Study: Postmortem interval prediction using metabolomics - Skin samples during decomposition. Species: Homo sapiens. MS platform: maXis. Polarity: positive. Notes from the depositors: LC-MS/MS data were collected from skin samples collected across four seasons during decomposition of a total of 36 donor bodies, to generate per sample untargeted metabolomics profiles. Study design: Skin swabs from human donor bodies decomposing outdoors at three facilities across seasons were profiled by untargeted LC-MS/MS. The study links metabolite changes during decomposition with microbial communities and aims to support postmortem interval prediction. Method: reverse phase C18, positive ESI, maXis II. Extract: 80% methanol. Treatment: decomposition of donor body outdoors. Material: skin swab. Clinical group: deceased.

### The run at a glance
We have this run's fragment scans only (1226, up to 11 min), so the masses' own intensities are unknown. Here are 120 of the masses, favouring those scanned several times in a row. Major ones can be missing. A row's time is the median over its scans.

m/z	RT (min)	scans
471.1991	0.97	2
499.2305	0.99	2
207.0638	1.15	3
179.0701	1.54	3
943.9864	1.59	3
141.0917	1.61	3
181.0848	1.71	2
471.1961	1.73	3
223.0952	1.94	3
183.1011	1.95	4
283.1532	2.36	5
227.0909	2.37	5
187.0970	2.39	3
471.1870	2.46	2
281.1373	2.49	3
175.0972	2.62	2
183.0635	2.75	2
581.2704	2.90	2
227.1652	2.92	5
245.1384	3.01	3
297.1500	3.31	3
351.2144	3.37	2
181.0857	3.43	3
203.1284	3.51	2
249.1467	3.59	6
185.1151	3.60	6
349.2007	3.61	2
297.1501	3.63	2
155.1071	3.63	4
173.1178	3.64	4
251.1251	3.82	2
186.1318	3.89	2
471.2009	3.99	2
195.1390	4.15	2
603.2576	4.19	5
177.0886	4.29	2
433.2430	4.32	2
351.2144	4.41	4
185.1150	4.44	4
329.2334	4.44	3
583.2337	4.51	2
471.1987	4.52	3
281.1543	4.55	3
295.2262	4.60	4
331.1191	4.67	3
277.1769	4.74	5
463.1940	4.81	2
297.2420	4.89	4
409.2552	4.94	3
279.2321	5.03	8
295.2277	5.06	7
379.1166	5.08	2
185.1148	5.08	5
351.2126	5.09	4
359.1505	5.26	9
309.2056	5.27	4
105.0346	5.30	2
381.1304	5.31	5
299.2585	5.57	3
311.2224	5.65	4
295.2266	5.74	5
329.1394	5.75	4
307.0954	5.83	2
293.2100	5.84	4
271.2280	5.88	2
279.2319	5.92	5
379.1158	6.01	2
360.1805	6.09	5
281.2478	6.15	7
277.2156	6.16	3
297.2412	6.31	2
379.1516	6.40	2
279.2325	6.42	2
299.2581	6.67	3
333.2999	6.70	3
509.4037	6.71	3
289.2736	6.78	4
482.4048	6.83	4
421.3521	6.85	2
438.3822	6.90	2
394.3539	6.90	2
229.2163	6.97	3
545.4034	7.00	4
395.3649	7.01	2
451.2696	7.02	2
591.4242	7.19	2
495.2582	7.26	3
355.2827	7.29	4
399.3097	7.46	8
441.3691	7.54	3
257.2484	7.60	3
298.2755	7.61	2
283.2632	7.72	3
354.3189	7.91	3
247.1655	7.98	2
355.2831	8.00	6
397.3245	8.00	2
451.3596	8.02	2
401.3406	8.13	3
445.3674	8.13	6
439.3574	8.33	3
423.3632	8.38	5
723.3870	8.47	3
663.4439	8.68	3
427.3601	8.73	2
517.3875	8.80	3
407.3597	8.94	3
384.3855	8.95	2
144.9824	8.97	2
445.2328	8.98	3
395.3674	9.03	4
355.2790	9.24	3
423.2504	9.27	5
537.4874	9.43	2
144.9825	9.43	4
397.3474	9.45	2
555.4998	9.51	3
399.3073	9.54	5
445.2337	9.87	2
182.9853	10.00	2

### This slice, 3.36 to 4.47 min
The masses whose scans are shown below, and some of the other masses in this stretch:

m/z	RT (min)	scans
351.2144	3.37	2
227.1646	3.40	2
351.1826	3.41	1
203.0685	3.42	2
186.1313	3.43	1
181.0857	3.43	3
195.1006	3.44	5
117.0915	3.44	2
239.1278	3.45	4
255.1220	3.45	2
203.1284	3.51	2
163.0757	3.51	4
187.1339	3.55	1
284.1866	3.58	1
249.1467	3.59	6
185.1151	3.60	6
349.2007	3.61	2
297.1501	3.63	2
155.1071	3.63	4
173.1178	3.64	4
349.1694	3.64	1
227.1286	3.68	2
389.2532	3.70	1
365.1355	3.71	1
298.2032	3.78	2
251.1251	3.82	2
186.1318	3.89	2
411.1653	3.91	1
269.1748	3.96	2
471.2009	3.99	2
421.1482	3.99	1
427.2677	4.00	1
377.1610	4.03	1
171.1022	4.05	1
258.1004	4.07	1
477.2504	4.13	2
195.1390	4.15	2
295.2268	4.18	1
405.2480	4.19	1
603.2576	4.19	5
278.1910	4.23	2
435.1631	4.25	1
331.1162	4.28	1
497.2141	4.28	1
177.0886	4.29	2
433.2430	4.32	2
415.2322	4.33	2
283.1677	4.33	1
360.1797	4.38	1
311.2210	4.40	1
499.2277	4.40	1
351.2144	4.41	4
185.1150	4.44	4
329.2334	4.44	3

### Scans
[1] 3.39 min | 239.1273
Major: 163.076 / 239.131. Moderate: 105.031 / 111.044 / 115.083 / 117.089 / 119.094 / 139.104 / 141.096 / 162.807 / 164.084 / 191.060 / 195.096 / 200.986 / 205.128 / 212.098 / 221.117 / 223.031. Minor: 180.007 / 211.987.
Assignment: Ion C13H19O4+, likely [M+H]+ of C13H18O4; structure open.

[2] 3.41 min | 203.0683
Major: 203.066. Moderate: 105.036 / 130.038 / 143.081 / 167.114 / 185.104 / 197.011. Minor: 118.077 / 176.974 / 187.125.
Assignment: Composition C10H12NaO3+; not identified further. Another ion of the same compound would help confirm this.

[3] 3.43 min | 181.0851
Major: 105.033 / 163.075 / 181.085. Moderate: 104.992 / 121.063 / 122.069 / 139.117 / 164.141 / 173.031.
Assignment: Ion C10H13O3+, likely [M+H]+ of C10H12O3; structure open. Estimated probability 0.76.
Chance of each structure for C10H12O3 [M+H]+: 2-hydroxypropyl benzoate, CC(O)COC(=O)c1ccccc1 (0.42); (4-Acetylphenyl)-1,2-ethanediol, CC(=O)c1ccc(C(O)CO)cc1 (0.06); 1-(3,4-dimethoxyphenyl)ethenol, C=C(O)c1ccc(OC)c(OC)c1 (0.05); none of these (0.47)
Peaks: 105.033 C7H5O+ loss of C3H8O2; 163.075 C10H11O2+ loss of H2O; 181.085 C10H13O3+ (precursor)

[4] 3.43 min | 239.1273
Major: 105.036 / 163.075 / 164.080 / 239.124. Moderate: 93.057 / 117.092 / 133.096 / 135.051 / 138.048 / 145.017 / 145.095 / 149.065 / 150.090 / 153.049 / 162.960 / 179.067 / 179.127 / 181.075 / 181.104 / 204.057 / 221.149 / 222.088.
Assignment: Ion C13H19O4+, likely [M+H]+ of C13H18O4; structure open. Some main peaks are unassigned, so the spectrum may be mixed.

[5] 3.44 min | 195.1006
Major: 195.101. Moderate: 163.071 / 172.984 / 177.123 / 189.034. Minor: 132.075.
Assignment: Ion formula probably C11H15O3+. A better scan would help confirm this.

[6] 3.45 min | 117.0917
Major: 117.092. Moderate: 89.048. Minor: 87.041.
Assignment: Composition C6H13O2+; not identified further. A better scan would help confirm this.

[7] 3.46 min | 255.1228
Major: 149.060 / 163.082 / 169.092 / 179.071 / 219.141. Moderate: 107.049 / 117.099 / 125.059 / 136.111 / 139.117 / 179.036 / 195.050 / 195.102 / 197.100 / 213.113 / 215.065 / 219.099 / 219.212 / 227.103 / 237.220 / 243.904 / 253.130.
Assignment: Ion formula probably C13H19O5+. A better scan would help confirm this.

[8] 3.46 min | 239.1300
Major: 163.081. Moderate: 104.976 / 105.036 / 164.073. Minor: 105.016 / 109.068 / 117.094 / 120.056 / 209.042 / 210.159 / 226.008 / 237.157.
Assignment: Ion formula probably C13H19O4+. A better scan would help confirm this. Some main peaks are unassigned, so the spectrum may be mixed.

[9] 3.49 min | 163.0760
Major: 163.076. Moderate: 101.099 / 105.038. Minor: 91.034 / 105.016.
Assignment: Composition C10H11O2+; not identified further. A better scan would help confirm this.

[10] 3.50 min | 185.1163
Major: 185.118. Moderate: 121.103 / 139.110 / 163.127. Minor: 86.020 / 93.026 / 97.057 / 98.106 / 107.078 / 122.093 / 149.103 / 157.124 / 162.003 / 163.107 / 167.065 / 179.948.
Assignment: Composition C10H17O3+; not identified further. A better scan would help confirm this.

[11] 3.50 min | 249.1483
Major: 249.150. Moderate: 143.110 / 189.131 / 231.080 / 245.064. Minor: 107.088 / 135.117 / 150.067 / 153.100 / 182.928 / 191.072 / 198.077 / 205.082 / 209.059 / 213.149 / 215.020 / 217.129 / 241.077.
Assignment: Composition C15H21O3+; not identified further. A better scan would help confirm this.

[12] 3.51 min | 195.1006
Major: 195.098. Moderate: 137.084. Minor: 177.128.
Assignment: Composition C9H16NaO3+; not identified further. Another ion of the same compound would help confirm this.

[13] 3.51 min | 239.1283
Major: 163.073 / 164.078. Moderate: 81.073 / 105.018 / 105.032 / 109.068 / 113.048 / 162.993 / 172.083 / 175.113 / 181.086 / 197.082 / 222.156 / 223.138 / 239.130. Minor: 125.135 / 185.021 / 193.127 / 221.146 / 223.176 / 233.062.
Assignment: Composition C13H19O4+; not identified further. A better scan would help confirm this. Some main peaks are unassigned, so the spectrum may be mixed.

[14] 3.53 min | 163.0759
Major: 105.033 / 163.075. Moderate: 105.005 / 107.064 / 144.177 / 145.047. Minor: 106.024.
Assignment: Ion formula probably C10H11O2+. Estimated probability 0.66.
Peaks: 105.033 C7H5O+ loss of C3H6O; 163.075 C10H11O2+ (precursor)

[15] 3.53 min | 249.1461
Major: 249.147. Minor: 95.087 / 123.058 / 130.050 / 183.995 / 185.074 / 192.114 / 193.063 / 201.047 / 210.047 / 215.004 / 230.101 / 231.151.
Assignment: Ion formula probably C15H21O3+. A better scan would help confirm this.

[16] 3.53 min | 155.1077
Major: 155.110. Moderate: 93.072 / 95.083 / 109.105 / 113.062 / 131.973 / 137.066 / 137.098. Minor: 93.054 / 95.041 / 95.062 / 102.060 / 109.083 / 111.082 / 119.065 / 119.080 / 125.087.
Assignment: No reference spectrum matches. No confident formula. Losses from the precursor: H2O to 137.098, C3H6 to 113.062.

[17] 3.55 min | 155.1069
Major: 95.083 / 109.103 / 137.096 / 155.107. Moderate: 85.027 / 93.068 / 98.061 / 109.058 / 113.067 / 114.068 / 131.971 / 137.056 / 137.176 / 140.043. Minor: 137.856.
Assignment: Ion C9H15O2+, likely [M+H]+ of C9H14O2; structure open.

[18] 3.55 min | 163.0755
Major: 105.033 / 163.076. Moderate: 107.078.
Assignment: Ion formula probably C10H11O2+. Estimated probability 0.82.
Chance of each structure: Benzoylacetone, CC(=O)CC(=O)c1ccccc1 as [M+H]+ (0.25); Allyl benzoate, C=CCOC(=O)c1ccccc1 as [M+H]+ (0.15); 3-hydroxypropyl benzoate, O=C(OCCCO)c1ccccc1 as [M+H-H2O]+ (0.04); none of these (0.56)
Peaks: 105.033 C7H5O+ loss of C3H6O; 163.076 C10H11O2+ (precursor)

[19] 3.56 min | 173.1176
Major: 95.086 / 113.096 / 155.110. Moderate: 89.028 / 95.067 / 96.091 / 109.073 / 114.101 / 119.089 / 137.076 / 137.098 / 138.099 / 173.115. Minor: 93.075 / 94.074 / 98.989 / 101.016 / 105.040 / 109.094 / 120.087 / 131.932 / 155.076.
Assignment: Composition C9H17O3+; not identified further. A better scan would help confirm this. Estimated probability 0.97.
Peaks: 95.086 C7H11+ loss of C2H6O3; 113.096 C7H13O+ loss of C2H4O2; 137.098 C9H13O+ loss of 2 H2O; 173.115 C9H17O3+ (precursor)

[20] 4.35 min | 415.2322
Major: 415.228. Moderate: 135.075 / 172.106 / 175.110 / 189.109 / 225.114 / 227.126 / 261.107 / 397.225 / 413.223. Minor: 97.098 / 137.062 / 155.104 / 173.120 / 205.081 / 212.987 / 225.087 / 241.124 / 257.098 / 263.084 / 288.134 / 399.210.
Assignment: Ion formula probably C21H35O8+. May be an in-source fragment.

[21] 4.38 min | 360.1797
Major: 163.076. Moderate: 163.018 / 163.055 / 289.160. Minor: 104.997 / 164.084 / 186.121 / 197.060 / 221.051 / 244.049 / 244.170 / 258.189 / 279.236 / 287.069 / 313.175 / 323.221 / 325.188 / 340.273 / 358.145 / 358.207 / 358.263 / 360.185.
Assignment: Tentatively Di(propylene glycol) dibenzoate, CC(COCC(C)OC(=O)c1ccccc1)OC(=O)c1ccccc1 or a related isomer (C20H22O5, [M+NH4]+). A better scan would help confirm this. Estimated probability 0.60.
Chance of each structure for C20H22O5 [M+NH4]+: Di(propylene glycol) dibenzoate, CC(COCC(C)OC(=O)c1ccccc1)OC(=O)c1ccccc1 (0.26); 2-(2-benzoyloxypropoxy)propyl benzoate, CC(COC(=O)c1ccccc1)OCC(C)OC(=O)c1ccccc1 (0.09); 2-(1-benzoyloxypropan-2-yloxy)propyl benzoate, CC(COC(=O)c1ccccc1)OC(C)COC(=O)c1ccccc1 (0.08); 3-(3-benzoyloxypropoxy)propyl benzoate, O=C(OCCCOCCCOC(=O)c1ccccc1)c1ccccc1 (0.06); none of these (0.51)
Peaks: 163.055 C13H7+; 163.076 C10H11O2+; 197.060 C13H9O2+; 244.170 C16H22NO+; 360.185 C20H26NO5+ (precursor)

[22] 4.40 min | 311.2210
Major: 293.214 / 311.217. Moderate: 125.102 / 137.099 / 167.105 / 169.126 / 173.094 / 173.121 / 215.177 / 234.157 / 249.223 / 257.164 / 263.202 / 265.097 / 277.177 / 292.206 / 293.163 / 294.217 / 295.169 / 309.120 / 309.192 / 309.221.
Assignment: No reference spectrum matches. Tentative formulas, best first: C18H31O4+, score 0.22.

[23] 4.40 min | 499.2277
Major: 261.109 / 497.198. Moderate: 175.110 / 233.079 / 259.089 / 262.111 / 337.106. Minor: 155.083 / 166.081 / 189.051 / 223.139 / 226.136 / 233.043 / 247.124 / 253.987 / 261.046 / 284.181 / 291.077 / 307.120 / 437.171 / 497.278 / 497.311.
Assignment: Ion formula probably C26H36NaO8+. A better scan would help confirm this. Estimated probability 0.84.
Peaks: 189.051 C9H10NaO3+; 261.109 C13H18NaO4+; 307.120 C16H19O6+; 337.106 C18H18NaO5+

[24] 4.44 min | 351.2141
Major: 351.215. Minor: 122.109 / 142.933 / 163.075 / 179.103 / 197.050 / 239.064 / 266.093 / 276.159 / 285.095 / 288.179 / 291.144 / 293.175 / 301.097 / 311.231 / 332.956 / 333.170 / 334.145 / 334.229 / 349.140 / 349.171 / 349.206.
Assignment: Ion formula probably C20H31O5+. A better scan would help confirm this.

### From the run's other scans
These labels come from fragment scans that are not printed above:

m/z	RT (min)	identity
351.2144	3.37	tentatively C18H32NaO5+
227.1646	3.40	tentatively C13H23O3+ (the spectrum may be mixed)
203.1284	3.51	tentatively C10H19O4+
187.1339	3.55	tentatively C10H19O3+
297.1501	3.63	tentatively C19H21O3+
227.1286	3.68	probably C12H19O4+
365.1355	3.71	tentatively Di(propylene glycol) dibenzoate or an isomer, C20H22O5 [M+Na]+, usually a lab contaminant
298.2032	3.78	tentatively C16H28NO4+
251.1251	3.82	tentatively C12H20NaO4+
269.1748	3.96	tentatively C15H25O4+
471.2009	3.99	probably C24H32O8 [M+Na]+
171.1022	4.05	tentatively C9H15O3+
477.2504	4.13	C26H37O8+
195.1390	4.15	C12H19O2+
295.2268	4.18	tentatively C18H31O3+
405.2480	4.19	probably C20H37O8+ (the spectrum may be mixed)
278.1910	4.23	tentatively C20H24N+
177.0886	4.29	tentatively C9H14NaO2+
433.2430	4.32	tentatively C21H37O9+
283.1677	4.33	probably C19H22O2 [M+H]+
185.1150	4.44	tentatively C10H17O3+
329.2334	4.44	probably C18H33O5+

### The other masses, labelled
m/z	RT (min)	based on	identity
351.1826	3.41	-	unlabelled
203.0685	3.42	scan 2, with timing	probably [M+Na]+ of the molecule that gives 181.0857 (C10H12O3)
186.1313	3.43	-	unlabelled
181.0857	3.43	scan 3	probably C10H12O3 [M+H]+
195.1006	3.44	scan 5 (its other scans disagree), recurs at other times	tentatively C11H15O3+ (perhaps background, or a peak's tail)
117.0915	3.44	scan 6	probably C6H13O2+
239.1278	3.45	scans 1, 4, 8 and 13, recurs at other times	probably C13H18O4 [M+H]+ (perhaps background, or a peak's tail)
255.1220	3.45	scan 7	tentatively C13H19O5+
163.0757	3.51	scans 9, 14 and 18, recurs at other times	probably C10H11O2+ (perhaps background, or a peak's tail)
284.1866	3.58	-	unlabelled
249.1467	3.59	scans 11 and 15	probably C15H21O3+
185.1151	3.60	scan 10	probably C10H17O3+
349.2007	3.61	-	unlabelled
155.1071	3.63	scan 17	probably C9H14O2 [M+H]+
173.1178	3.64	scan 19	probably C9H17O3+
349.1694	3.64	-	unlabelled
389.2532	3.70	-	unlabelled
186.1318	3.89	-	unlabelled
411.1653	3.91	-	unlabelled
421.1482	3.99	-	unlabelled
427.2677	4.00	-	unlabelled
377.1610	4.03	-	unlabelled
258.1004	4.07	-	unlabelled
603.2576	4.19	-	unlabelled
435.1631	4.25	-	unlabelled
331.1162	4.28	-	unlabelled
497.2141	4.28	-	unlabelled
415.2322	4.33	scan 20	tentatively C21H35O8+
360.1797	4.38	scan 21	tentatively Di(propylene glycol) dibenzoate or an isomer, C20H22O5 [M+NH4]+, usually a lab contaminant
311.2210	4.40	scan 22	unlabelled
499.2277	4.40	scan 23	tentatively C26H36NaO8+
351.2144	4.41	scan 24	tentatively C20H31O5+

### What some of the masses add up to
- At 3.43 min, 2 masses probably come from one molecule, C10H12O3: 181.0857 [M+H]+ and 203.0685 [M+Na]+.